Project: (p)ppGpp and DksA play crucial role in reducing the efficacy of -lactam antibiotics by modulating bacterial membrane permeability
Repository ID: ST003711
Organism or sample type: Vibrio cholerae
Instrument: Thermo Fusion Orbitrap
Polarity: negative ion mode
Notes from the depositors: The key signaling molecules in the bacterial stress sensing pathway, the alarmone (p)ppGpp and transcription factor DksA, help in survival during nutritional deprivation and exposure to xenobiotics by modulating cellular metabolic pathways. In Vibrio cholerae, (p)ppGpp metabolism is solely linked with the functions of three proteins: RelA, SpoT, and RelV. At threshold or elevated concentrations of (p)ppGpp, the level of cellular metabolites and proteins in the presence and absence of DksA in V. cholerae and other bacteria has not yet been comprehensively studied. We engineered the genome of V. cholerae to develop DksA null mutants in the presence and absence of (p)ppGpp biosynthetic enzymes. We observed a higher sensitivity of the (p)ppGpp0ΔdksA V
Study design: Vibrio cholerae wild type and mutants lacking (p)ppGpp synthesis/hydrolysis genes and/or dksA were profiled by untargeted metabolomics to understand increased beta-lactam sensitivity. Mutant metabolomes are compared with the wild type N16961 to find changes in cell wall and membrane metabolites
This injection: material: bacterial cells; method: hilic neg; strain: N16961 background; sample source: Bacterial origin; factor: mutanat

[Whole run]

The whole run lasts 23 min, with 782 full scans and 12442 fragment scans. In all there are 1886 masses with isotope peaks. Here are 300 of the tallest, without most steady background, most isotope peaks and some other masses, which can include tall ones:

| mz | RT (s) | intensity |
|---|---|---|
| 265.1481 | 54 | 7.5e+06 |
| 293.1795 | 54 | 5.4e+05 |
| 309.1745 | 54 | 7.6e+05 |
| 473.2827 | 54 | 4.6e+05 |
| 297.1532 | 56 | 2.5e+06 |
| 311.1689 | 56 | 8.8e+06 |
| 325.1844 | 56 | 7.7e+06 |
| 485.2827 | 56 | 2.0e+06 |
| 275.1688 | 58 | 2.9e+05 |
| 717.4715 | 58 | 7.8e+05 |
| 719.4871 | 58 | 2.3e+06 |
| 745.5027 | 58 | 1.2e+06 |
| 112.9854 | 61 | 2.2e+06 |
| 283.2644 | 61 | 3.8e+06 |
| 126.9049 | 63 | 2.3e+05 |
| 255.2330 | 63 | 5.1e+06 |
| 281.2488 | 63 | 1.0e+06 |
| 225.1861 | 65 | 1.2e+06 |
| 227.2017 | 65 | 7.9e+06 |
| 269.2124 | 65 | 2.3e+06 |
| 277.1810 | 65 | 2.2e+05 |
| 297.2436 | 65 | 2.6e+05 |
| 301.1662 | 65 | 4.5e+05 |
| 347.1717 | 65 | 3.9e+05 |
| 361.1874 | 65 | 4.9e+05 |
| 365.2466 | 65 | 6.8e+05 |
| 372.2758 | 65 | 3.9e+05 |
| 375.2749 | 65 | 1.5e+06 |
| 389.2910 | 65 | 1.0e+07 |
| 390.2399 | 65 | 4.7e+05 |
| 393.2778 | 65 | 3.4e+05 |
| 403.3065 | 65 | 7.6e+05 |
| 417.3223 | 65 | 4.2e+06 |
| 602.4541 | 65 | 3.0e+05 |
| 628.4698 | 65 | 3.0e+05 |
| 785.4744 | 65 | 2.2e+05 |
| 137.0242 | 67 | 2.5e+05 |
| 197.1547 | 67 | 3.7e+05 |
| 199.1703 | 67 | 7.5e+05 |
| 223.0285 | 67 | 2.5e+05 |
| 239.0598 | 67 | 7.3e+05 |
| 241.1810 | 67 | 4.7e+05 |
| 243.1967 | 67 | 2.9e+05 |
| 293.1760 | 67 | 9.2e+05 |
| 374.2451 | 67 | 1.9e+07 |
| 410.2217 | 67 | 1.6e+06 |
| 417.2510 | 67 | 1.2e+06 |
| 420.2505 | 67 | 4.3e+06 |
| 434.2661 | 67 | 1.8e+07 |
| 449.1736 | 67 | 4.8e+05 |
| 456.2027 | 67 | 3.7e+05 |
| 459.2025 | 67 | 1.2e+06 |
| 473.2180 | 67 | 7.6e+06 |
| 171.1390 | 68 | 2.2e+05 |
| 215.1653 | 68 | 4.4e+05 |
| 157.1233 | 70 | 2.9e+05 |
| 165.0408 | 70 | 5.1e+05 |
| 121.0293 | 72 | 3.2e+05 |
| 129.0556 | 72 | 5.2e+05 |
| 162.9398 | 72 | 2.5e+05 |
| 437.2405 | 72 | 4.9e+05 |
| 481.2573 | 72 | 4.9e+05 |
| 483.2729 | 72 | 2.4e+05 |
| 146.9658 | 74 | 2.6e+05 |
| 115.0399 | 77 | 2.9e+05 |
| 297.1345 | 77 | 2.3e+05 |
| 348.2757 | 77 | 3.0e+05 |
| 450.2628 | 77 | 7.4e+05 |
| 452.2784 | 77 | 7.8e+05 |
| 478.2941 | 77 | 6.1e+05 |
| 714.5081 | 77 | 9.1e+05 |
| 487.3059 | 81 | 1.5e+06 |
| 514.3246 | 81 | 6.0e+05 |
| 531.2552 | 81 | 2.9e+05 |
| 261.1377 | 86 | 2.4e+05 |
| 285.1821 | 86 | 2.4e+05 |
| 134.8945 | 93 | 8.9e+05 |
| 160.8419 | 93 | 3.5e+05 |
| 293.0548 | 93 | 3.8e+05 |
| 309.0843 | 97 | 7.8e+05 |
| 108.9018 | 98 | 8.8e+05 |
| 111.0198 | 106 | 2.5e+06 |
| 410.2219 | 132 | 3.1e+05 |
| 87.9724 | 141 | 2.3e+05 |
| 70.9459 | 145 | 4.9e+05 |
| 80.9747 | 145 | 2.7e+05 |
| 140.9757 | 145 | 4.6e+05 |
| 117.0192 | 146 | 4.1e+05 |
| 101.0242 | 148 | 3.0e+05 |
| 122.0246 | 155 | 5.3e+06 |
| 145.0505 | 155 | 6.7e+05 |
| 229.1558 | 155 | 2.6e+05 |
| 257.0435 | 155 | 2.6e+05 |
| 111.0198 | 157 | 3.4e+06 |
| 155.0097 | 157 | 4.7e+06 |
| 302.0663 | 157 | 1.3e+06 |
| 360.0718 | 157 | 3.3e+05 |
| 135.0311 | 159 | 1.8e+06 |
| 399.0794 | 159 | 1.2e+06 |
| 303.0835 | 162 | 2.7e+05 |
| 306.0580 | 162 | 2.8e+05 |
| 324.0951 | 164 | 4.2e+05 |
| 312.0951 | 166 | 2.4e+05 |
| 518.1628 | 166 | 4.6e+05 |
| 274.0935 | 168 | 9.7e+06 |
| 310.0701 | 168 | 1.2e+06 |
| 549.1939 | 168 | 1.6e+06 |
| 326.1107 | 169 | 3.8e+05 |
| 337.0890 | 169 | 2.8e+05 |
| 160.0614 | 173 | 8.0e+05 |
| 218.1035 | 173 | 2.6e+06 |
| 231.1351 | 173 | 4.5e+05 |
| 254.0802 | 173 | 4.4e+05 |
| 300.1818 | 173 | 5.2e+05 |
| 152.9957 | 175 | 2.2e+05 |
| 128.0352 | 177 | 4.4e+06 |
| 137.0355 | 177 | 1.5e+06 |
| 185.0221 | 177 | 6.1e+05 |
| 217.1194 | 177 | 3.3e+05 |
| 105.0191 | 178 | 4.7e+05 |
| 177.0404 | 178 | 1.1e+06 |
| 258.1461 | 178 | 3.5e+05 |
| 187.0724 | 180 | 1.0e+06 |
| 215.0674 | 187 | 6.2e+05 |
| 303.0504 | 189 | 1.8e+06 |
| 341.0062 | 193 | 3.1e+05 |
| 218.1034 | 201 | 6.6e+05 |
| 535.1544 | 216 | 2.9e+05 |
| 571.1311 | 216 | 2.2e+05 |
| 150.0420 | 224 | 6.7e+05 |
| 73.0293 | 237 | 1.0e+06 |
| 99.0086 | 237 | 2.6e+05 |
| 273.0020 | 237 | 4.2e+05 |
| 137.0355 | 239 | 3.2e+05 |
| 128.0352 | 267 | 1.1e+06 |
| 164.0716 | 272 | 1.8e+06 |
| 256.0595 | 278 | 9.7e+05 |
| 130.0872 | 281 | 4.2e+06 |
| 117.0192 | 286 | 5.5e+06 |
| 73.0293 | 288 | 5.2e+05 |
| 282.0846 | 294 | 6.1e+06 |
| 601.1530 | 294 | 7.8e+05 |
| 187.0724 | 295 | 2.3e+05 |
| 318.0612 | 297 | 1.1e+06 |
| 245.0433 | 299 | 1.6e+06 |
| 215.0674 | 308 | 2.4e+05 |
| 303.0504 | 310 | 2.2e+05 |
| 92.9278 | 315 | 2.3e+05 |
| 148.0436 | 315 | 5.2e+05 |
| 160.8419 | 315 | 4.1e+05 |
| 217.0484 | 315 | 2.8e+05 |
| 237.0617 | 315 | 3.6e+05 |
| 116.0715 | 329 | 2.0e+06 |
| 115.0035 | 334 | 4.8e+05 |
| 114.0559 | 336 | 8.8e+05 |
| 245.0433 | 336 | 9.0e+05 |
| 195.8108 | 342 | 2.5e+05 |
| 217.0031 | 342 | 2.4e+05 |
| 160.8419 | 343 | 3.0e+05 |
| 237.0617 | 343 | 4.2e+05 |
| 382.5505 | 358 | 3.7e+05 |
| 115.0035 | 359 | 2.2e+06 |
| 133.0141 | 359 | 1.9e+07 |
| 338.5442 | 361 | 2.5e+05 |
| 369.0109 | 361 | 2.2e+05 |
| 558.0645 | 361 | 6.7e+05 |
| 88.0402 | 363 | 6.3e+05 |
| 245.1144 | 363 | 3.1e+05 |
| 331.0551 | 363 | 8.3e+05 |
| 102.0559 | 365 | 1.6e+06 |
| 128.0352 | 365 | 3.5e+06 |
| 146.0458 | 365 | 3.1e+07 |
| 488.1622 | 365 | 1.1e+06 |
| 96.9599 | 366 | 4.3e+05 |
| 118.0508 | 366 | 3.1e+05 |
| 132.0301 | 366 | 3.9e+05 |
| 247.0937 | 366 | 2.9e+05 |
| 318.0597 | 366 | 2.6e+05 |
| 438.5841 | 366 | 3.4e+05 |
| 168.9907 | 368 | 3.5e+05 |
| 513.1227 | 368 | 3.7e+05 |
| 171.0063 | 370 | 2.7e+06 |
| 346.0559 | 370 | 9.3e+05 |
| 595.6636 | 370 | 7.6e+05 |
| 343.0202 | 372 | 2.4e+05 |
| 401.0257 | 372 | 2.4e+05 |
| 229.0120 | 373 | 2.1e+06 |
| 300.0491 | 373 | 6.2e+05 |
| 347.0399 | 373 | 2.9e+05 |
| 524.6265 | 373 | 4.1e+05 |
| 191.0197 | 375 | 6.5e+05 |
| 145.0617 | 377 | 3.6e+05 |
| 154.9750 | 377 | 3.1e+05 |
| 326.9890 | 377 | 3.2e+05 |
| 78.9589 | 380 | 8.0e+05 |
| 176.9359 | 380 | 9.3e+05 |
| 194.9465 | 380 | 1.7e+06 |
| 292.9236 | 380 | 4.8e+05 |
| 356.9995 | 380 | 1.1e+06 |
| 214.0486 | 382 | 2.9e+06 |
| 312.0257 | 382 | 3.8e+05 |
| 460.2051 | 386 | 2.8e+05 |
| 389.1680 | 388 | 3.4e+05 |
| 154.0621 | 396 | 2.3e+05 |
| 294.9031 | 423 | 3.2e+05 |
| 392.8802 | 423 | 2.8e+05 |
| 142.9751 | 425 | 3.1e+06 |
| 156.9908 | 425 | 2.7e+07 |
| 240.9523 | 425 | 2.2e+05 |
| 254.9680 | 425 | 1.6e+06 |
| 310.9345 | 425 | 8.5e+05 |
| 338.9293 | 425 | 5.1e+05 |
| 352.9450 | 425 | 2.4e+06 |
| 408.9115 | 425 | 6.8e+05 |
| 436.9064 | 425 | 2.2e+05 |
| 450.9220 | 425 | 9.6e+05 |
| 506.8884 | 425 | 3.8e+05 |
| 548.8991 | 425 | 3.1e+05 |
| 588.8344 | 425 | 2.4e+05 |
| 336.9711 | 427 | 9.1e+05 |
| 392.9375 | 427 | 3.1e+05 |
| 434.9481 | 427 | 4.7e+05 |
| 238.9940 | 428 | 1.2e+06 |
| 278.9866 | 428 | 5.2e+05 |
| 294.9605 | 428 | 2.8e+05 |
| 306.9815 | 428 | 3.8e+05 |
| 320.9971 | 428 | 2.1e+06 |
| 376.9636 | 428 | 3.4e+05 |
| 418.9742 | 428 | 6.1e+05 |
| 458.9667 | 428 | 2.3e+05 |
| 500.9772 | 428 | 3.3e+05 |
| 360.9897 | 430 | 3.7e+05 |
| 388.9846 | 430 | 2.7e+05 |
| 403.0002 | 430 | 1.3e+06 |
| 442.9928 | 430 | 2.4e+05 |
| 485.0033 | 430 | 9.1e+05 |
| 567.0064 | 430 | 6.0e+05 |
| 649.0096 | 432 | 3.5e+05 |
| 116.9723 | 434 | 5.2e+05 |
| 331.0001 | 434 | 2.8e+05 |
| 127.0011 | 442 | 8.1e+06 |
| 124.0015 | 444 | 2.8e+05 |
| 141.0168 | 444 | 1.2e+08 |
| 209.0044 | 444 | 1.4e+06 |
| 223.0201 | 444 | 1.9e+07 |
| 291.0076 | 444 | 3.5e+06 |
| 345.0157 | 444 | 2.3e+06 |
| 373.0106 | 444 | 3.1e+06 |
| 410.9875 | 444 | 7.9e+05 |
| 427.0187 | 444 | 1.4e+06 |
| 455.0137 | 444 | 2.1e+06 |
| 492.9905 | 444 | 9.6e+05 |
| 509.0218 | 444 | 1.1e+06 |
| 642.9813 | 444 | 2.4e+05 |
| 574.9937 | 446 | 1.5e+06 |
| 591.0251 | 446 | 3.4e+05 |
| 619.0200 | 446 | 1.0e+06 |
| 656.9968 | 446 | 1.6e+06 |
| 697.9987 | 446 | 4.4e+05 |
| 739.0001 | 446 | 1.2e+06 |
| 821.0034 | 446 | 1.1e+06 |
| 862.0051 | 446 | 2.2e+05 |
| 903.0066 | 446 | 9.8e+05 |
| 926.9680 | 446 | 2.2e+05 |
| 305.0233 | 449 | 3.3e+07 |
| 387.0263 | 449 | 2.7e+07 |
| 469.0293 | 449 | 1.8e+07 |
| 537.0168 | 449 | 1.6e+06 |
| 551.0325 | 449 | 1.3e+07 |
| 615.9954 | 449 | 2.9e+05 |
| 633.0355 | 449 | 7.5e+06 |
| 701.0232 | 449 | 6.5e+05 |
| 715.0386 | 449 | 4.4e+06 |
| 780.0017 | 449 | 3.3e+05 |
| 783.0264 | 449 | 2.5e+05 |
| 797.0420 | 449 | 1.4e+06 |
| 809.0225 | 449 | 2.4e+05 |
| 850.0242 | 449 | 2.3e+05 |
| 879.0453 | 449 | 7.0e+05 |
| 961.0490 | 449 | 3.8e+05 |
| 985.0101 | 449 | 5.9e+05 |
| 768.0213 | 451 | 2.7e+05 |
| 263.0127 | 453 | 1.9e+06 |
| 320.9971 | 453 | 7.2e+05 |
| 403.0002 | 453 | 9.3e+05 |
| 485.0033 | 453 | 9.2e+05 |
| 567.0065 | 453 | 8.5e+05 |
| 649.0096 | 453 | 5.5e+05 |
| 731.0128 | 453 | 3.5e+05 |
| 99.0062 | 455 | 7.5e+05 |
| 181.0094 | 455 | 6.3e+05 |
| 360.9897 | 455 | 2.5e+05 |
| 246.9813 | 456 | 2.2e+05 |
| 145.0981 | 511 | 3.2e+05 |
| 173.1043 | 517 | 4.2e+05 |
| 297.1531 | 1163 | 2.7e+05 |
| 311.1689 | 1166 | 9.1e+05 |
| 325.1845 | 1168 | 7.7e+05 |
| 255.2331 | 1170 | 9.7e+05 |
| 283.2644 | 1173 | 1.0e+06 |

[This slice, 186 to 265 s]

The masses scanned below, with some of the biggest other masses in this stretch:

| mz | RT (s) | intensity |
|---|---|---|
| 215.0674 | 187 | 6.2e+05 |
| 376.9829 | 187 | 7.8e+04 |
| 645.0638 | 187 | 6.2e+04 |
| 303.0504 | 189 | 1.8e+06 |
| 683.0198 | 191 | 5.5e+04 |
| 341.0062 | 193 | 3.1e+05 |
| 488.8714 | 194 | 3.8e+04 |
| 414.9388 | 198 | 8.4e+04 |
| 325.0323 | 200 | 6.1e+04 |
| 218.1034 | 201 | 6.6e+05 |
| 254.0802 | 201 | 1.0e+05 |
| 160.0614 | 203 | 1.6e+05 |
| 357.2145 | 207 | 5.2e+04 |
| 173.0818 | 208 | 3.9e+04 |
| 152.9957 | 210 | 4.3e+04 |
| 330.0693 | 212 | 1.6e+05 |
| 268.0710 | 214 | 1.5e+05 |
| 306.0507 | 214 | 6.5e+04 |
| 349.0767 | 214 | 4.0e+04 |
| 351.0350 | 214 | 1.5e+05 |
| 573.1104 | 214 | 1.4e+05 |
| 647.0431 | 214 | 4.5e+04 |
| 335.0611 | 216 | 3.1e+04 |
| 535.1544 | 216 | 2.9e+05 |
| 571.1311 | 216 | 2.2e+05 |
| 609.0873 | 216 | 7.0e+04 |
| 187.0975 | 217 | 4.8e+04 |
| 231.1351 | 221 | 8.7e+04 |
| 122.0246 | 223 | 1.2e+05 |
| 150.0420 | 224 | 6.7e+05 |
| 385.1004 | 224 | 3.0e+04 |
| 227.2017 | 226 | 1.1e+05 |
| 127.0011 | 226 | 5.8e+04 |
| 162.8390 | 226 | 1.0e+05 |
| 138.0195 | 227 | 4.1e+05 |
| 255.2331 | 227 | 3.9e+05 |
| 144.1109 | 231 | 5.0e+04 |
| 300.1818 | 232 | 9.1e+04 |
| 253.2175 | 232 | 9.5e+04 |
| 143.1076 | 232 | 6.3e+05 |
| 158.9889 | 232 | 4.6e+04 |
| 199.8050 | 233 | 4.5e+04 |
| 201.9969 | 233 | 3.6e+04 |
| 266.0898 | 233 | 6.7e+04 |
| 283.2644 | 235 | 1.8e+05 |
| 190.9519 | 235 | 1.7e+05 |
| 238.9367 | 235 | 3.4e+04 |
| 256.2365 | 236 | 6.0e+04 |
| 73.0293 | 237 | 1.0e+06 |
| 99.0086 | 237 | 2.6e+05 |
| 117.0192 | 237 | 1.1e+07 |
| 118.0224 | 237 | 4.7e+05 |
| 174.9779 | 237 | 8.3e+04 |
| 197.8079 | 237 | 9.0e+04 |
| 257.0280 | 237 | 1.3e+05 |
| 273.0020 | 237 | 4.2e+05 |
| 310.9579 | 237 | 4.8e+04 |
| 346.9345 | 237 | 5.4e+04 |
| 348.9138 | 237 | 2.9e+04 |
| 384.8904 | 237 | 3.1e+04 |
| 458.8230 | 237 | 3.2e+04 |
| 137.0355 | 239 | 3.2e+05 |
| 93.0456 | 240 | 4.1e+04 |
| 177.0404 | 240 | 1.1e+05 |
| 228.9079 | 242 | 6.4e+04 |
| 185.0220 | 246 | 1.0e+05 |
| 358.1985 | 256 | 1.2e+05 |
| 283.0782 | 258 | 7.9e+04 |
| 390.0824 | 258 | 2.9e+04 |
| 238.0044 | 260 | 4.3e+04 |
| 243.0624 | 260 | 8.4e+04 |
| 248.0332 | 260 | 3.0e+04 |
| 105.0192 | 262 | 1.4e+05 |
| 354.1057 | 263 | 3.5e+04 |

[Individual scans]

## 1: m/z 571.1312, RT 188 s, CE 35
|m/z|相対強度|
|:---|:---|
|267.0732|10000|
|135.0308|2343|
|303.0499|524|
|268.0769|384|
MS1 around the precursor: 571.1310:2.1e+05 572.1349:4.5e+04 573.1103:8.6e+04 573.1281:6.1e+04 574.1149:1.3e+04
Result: Ion formula C20H24ClN8O10-; adduct and structure open. This ion alone may not settle the call.
Peak formulas, by exact mass:
135.0308 C5H3N4O-

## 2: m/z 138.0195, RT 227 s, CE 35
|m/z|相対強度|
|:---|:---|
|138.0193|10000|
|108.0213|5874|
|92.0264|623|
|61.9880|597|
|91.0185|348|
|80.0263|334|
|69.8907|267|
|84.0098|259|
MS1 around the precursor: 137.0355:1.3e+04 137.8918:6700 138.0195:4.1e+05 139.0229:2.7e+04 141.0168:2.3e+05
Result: Ion formula C6H4NO3-; adduct and structure open.

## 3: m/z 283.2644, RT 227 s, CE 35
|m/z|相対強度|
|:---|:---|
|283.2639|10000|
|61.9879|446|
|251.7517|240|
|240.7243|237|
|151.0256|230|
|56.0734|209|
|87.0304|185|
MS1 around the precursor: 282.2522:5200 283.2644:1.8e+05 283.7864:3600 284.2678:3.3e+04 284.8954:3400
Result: Best ion formula, uncertain: C18H35O2-.

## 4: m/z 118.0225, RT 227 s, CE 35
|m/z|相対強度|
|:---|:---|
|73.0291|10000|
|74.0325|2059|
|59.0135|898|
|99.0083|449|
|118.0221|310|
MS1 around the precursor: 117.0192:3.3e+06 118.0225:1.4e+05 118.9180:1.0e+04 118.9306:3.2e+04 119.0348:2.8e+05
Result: C4H5O4-; most likely C4H6O4 as [M-H]-. No structure assigned. The selected precursor is its M+1 isotope peak.

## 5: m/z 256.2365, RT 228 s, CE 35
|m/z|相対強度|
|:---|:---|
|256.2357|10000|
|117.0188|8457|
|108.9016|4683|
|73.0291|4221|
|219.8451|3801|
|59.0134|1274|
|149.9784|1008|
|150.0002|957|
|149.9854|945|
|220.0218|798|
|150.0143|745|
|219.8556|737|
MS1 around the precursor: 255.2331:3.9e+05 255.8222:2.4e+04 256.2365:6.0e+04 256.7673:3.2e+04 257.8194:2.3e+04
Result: Ion formula C16H31O2-; adduct and structure open. The selected precursor is its M+1 isotope peak.

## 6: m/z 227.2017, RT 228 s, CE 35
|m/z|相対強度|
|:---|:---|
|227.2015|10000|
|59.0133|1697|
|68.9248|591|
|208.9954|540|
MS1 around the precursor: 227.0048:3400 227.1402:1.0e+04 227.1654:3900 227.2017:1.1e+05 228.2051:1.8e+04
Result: C14H27O2-; most likely C14H28O2 as [M-H]-. No structure assigned.
Chance of each structure for C14H28O2 [M-H]-:
Dodecyl acetate, CCCCCCCCCCCCOC(C)=O: 25%
dodecan-6-yl acetate, CCCCCCC(CCCCC)OC(C)=O: 3%
something else: 72%
Peak formulas, by exact mass:
59.0133 C2H3O2-
227.2015 C14H27O2- (precursor)

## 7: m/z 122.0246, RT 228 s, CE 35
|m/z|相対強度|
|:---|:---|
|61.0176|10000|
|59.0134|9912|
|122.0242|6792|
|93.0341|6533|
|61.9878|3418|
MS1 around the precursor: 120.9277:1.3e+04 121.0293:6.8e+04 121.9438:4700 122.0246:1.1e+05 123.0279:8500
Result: Best ion formula, uncertain: C6H4NO2-. This scan alone may not settle the call.

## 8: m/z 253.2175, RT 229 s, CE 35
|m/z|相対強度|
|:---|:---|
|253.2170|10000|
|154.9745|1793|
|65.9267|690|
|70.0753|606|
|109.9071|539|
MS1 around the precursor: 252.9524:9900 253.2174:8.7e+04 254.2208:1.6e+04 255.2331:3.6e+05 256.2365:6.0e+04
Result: Best ion formula, uncertain: C16H29O2-.

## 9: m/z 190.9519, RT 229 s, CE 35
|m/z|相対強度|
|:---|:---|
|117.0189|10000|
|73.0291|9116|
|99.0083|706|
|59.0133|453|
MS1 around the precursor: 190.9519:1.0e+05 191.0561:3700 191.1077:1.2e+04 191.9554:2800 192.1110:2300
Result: No confident formula. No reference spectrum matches.

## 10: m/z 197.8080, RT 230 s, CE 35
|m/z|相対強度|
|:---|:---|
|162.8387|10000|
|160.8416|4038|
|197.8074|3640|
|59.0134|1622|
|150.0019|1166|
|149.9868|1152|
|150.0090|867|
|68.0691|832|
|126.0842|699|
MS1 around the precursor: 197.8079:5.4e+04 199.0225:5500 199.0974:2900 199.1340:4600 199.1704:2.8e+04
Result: Reads as inorganic or metal-containing ion.

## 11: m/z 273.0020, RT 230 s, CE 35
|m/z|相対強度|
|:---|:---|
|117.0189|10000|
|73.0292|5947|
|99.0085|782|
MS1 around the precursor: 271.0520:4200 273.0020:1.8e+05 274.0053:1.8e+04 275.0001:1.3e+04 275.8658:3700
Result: Ranked ion formulas (unconfirmed): C6H10O10P-, score 0.81. Top candidate: [M-H]- of C6H11O10P. Assuming C6H10O10P-: fragments: 117.0189 C4H5O4-, 99.0085 C4H3O3-, 73.0292 C3H5O2-. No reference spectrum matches.

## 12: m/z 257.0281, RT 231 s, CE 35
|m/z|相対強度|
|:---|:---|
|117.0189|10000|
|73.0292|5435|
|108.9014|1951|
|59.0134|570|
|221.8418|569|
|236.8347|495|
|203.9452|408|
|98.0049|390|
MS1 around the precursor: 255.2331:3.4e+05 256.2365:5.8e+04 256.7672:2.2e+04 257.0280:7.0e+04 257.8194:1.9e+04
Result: No confident formula. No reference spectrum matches.

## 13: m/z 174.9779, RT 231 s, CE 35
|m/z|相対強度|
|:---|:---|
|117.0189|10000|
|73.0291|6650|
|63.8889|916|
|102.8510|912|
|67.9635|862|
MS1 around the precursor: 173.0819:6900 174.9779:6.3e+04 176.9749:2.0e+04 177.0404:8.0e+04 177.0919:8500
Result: Ion formula C3H5NaO5P-; adduct and structure open. This ion alone may not settle the call. Much of the strong signal is not assigned to this ion.

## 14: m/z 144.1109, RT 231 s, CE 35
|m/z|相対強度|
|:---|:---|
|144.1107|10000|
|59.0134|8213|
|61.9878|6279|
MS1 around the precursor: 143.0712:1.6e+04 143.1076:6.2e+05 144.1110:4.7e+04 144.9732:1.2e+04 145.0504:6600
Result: Best ion formula, uncertain: C8H15O2-. The selected precursor is its M+1 isotope peak.

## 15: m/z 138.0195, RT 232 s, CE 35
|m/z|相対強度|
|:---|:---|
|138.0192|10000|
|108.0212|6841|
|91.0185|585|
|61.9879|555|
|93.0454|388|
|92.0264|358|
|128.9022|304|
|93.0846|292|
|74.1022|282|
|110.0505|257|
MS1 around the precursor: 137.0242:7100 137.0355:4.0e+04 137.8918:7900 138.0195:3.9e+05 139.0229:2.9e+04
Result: C6H4NO3-; most likely C6H5NO3 as [M-H]-. No structure assigned.

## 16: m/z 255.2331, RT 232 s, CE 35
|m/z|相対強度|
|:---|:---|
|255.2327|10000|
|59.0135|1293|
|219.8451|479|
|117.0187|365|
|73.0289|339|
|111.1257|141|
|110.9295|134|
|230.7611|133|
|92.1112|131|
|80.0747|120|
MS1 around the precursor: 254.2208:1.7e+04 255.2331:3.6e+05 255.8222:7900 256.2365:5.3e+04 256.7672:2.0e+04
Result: C16H31O2-; most likely C16H32O2 as [M-H]-. No structure assigned.
Chance of each structure for C16H32O2 [M-H]-:
Palmitic acid, CCCCCCCCCCCCCCCC(=O)O: 15%
2,3-dimethyltetradecanoic acid, CCCCCCCCCCCC(C)C(C)C(=O)O: 4%
2,6,10-trimethyltridecanoic acid, CCCC(C)CCCC(C)CCCC(C)C(=O)O: 3%
something else: 78%
Peak formulas, by exact mass:
59.0135 C2H3O2-
73.0289 C3H5O2-
255.2327 C16H31O2- (precursor)

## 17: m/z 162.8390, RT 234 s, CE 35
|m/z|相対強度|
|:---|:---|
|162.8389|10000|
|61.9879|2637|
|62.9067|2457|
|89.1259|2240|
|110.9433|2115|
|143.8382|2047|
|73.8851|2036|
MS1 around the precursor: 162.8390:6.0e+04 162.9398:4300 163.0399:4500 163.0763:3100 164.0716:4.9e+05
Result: Reads as inorganic or metal-containing ion.

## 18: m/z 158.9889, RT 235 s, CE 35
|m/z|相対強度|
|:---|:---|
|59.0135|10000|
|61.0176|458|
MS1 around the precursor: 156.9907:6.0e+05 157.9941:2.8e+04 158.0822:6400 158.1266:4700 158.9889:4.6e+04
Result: Ranked ion formulas (unconfirmed): C3H8ClO3S-, score 0.12. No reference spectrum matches.

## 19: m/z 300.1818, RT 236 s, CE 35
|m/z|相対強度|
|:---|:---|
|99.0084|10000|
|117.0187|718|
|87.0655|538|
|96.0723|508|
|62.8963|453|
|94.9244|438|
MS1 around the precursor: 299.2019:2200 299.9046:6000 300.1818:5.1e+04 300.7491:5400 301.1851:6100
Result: Best ion formula, uncertain: C15H26NO5-.
Chance of each structure for C15H27NO5 [M-H]-:
CCCCCCCC(=O)N(C)CCOC(=O)CCC(=O)O (in silico): 6%
CC(O)N1C(C)(C)CC(OC(=O)CCC(=O)O)CC1(C)C: 4%
something else: 90%
Peak formulas, by exact mass:
99.0084 C4H3O3-
117.0187 C4H5O4-

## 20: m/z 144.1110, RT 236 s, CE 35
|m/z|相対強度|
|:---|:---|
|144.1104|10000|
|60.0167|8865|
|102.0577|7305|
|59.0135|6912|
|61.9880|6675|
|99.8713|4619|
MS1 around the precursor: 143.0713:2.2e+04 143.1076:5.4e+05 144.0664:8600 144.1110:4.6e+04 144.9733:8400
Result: Ion formula C8H15O2-; adduct and structure open. The selected precursor is its M+1 isotope peak.

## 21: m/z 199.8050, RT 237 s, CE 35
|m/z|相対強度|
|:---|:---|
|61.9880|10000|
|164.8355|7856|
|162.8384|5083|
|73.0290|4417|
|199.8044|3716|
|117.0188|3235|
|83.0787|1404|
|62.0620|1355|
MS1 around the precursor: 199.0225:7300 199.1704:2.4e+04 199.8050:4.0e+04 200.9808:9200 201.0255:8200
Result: Reads as inorganic or metal-containing ion.

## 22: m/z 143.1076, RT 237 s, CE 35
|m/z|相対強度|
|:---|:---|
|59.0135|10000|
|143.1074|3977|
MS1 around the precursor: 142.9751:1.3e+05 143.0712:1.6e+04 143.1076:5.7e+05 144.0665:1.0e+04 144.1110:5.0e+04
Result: C8H15O2-; most likely C8H16O2 as [M-H]-. No structure assigned.
Chance of each structure for C8H16O2 [M-H]-:
Hexyl acetate, CCCCCCOC(C)=O: 25%
something else: 75%
Peak formulas, by exact mass:
59.0135 C2H3O2- loss of C6H12
143.1074 C8H15O2- (precursor)

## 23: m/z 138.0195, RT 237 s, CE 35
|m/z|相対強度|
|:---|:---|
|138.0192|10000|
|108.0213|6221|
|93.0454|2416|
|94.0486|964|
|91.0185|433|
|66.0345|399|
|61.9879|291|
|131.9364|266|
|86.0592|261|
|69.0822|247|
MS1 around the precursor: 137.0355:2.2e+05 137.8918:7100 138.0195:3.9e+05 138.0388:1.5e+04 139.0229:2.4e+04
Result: C6H4NO3-; most likely C6H5NO3 as [M-H]-. No structure assigned.

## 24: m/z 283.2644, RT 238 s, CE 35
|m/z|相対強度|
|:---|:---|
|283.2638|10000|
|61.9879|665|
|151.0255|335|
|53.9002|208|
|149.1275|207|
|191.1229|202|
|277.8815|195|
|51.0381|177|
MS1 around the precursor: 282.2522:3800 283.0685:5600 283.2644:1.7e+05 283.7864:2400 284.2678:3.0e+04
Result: Best ion formula, uncertain: C18H35O2-.

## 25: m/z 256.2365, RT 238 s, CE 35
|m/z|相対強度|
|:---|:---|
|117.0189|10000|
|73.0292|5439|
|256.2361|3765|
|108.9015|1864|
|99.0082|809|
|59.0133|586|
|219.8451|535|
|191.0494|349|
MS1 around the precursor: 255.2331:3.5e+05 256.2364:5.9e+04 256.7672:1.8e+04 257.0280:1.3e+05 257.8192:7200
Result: Ion formula C16H31O2-; adduct and structure open. The selected precursor is its M+1 isotope peak.

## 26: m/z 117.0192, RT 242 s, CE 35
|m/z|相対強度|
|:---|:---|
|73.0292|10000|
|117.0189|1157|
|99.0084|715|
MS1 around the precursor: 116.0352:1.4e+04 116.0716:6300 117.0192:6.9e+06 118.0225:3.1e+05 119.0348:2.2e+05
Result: Likely Succinic acid, O=C(O)CCC(=O)O (C4H6O4, [M-H]-).
Chance of each structure for C4H6O4 [M-H]-:
Succinic acid, O=C(O)CCC(=O)O: 72%
something else: 28%
Peak formulas, by exact mass:
73.0292 C3H5O2- loss of CO2
99.0084 C4H3O3- loss of H2O
117.0189 C4H5O4- (precursor)

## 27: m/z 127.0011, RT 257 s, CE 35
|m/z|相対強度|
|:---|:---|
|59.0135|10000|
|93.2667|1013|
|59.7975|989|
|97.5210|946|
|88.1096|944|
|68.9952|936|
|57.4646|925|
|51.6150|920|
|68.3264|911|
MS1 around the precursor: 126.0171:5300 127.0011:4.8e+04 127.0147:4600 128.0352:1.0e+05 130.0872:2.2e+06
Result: Tentatively Glyceric acid, O=C(O)C(O)CO (C3H6O4, [M+Na-2H]-). This ion alone may not settle the call.
Peak formulas, by exact mass:
59.0135 C2H3O2- loss of CHNaO2
68.9952 CH2NaO2- loss of C2H2O2

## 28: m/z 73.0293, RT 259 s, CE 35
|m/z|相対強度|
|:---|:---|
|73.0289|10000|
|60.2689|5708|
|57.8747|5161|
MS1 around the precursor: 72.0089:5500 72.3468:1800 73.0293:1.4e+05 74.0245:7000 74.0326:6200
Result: This mass peaks at the same time as that of scan 26, which has this ion among its fragments, so it may be a piece formed before the scan. Going by this scan only: Ion formula C3H5O2-; adduct and structure open. Possibly formed in the source. Much of the strong signal is not assigned to this ion.

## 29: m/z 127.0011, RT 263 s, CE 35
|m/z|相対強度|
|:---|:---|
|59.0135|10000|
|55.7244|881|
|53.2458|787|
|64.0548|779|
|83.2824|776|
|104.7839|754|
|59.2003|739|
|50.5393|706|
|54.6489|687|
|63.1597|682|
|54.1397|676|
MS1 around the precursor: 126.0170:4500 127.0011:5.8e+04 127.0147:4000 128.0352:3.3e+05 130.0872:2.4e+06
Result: Tentatively Glyceric acid, O=C(O)C(O)CO (C3H6O4, [M+Na-2H]-). This ion alone may not settle the call.
Peak formulas, by exact mass:
59.0135 C2H3O2- loss of CHNaO2

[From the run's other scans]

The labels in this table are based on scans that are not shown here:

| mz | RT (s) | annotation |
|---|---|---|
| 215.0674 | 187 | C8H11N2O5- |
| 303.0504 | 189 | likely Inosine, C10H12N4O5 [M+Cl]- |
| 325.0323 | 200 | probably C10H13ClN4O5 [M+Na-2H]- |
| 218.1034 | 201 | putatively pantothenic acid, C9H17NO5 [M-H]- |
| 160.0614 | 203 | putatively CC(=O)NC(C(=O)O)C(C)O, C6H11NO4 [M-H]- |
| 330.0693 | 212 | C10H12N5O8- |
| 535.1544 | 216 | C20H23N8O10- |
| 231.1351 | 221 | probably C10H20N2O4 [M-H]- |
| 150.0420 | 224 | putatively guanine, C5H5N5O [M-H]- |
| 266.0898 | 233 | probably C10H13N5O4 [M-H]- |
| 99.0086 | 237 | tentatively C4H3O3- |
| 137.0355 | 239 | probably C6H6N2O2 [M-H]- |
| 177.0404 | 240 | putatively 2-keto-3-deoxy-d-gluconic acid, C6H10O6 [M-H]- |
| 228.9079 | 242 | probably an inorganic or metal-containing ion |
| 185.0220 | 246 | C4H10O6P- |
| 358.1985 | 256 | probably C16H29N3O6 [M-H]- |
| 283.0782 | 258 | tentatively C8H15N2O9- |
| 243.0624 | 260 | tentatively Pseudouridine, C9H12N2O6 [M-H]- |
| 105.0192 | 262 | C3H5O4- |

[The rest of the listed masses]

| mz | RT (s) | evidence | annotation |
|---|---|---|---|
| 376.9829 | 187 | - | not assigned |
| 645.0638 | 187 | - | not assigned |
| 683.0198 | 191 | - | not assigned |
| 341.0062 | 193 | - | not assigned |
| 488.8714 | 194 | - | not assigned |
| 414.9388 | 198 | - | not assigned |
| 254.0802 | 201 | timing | probably [M+Cl]- of the molecule that gives 218.1034 (putatively pantothenic acid) |
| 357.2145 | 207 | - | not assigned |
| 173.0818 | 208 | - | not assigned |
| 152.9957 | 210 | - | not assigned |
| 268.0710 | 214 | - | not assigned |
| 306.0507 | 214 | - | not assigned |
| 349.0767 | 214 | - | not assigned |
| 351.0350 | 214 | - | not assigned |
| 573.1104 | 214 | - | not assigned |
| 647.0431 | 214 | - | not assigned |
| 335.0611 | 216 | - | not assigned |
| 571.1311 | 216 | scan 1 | probably C20H24ClN8O10- |
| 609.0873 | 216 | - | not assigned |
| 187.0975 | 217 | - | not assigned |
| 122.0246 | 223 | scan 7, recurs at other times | tentatively C6H4NO2- (perhaps background, or a peak's tail) |
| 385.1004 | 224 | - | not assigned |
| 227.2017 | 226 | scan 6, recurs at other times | probably C14H28O2 [M-H]- (perhaps background, or a peak's tail) |
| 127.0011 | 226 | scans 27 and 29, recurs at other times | tentatively Glyceric acid, C3H6O4 [M+Na-2H]- (perhaps background, or a peak's tail) |
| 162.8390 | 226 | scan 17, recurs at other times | probably an inorganic or metal-containing ion (perhaps background, or a peak's tail) |
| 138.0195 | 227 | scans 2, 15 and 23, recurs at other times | probably C6H5NO3 [M-H]- (perhaps background, or a peak's tail) |
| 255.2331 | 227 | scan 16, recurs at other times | probably C16H32O2 [M-H]- (perhaps background, or a peak's tail) |
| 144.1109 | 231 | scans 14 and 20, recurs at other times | perhaps an isotope peak of C8H15O2- (perhaps background, or a peak's tail) |
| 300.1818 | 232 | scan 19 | tentatively C15H26NO5- |
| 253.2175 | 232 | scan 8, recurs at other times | tentatively C16H29O2- (perhaps background, or a peak's tail) |
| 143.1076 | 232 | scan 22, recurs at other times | probably C8H16O2 [M-H]- (perhaps background, or a peak's tail) |
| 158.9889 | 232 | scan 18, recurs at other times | not assigned (perhaps background, or a peak's tail) |
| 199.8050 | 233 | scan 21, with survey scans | probably an isotope peak of 197.8079 |
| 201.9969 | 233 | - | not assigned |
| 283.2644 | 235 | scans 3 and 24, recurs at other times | tentatively C18H35O2- (perhaps background, or a peak's tail) |
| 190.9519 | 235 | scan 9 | not assigned |
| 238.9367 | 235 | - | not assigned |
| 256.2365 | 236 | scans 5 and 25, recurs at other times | perhaps an isotope peak of C16H31O2- (perhaps background, or a peak's tail) |
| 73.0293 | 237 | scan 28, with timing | C3H5O2-, probably an in-source fragment of the molecule that gives 117.0192 (likely Succinic acid) |
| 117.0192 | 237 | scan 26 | likely Succinic acid, C4H6O4 [M-H]- |
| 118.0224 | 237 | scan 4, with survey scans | probably an isotope peak of 117.0192 |
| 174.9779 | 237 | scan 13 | probably C3H5NaO5P- (the spectrum may be mixed) |
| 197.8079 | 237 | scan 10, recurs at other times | probably an inorganic or metal-containing ion (perhaps background, or a peak's tail) |
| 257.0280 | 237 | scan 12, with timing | probably [2M+Na-2H]- of the molecule that gives 117.0192 (likely Succinic acid) |
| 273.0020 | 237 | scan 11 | not assigned |
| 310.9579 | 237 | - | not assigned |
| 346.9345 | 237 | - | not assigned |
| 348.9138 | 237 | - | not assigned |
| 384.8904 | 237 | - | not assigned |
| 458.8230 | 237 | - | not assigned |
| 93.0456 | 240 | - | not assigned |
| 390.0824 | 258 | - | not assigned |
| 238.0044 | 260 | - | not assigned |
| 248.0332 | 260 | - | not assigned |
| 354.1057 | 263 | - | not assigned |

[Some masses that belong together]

- At 201 s, 2 masses probably come from one molecule, putatively pantothenic acid (C9H17NO5): 218.1034 [M-H]- and 254.0802 [M+Cl]-.
- At 237 s, 3 masses probably come from one molecule, likely Succinic acid (C4H6O4): 117.0192 [M-H]-, 257.0280 [2M+Na-2H]- and 73.0293 fragment.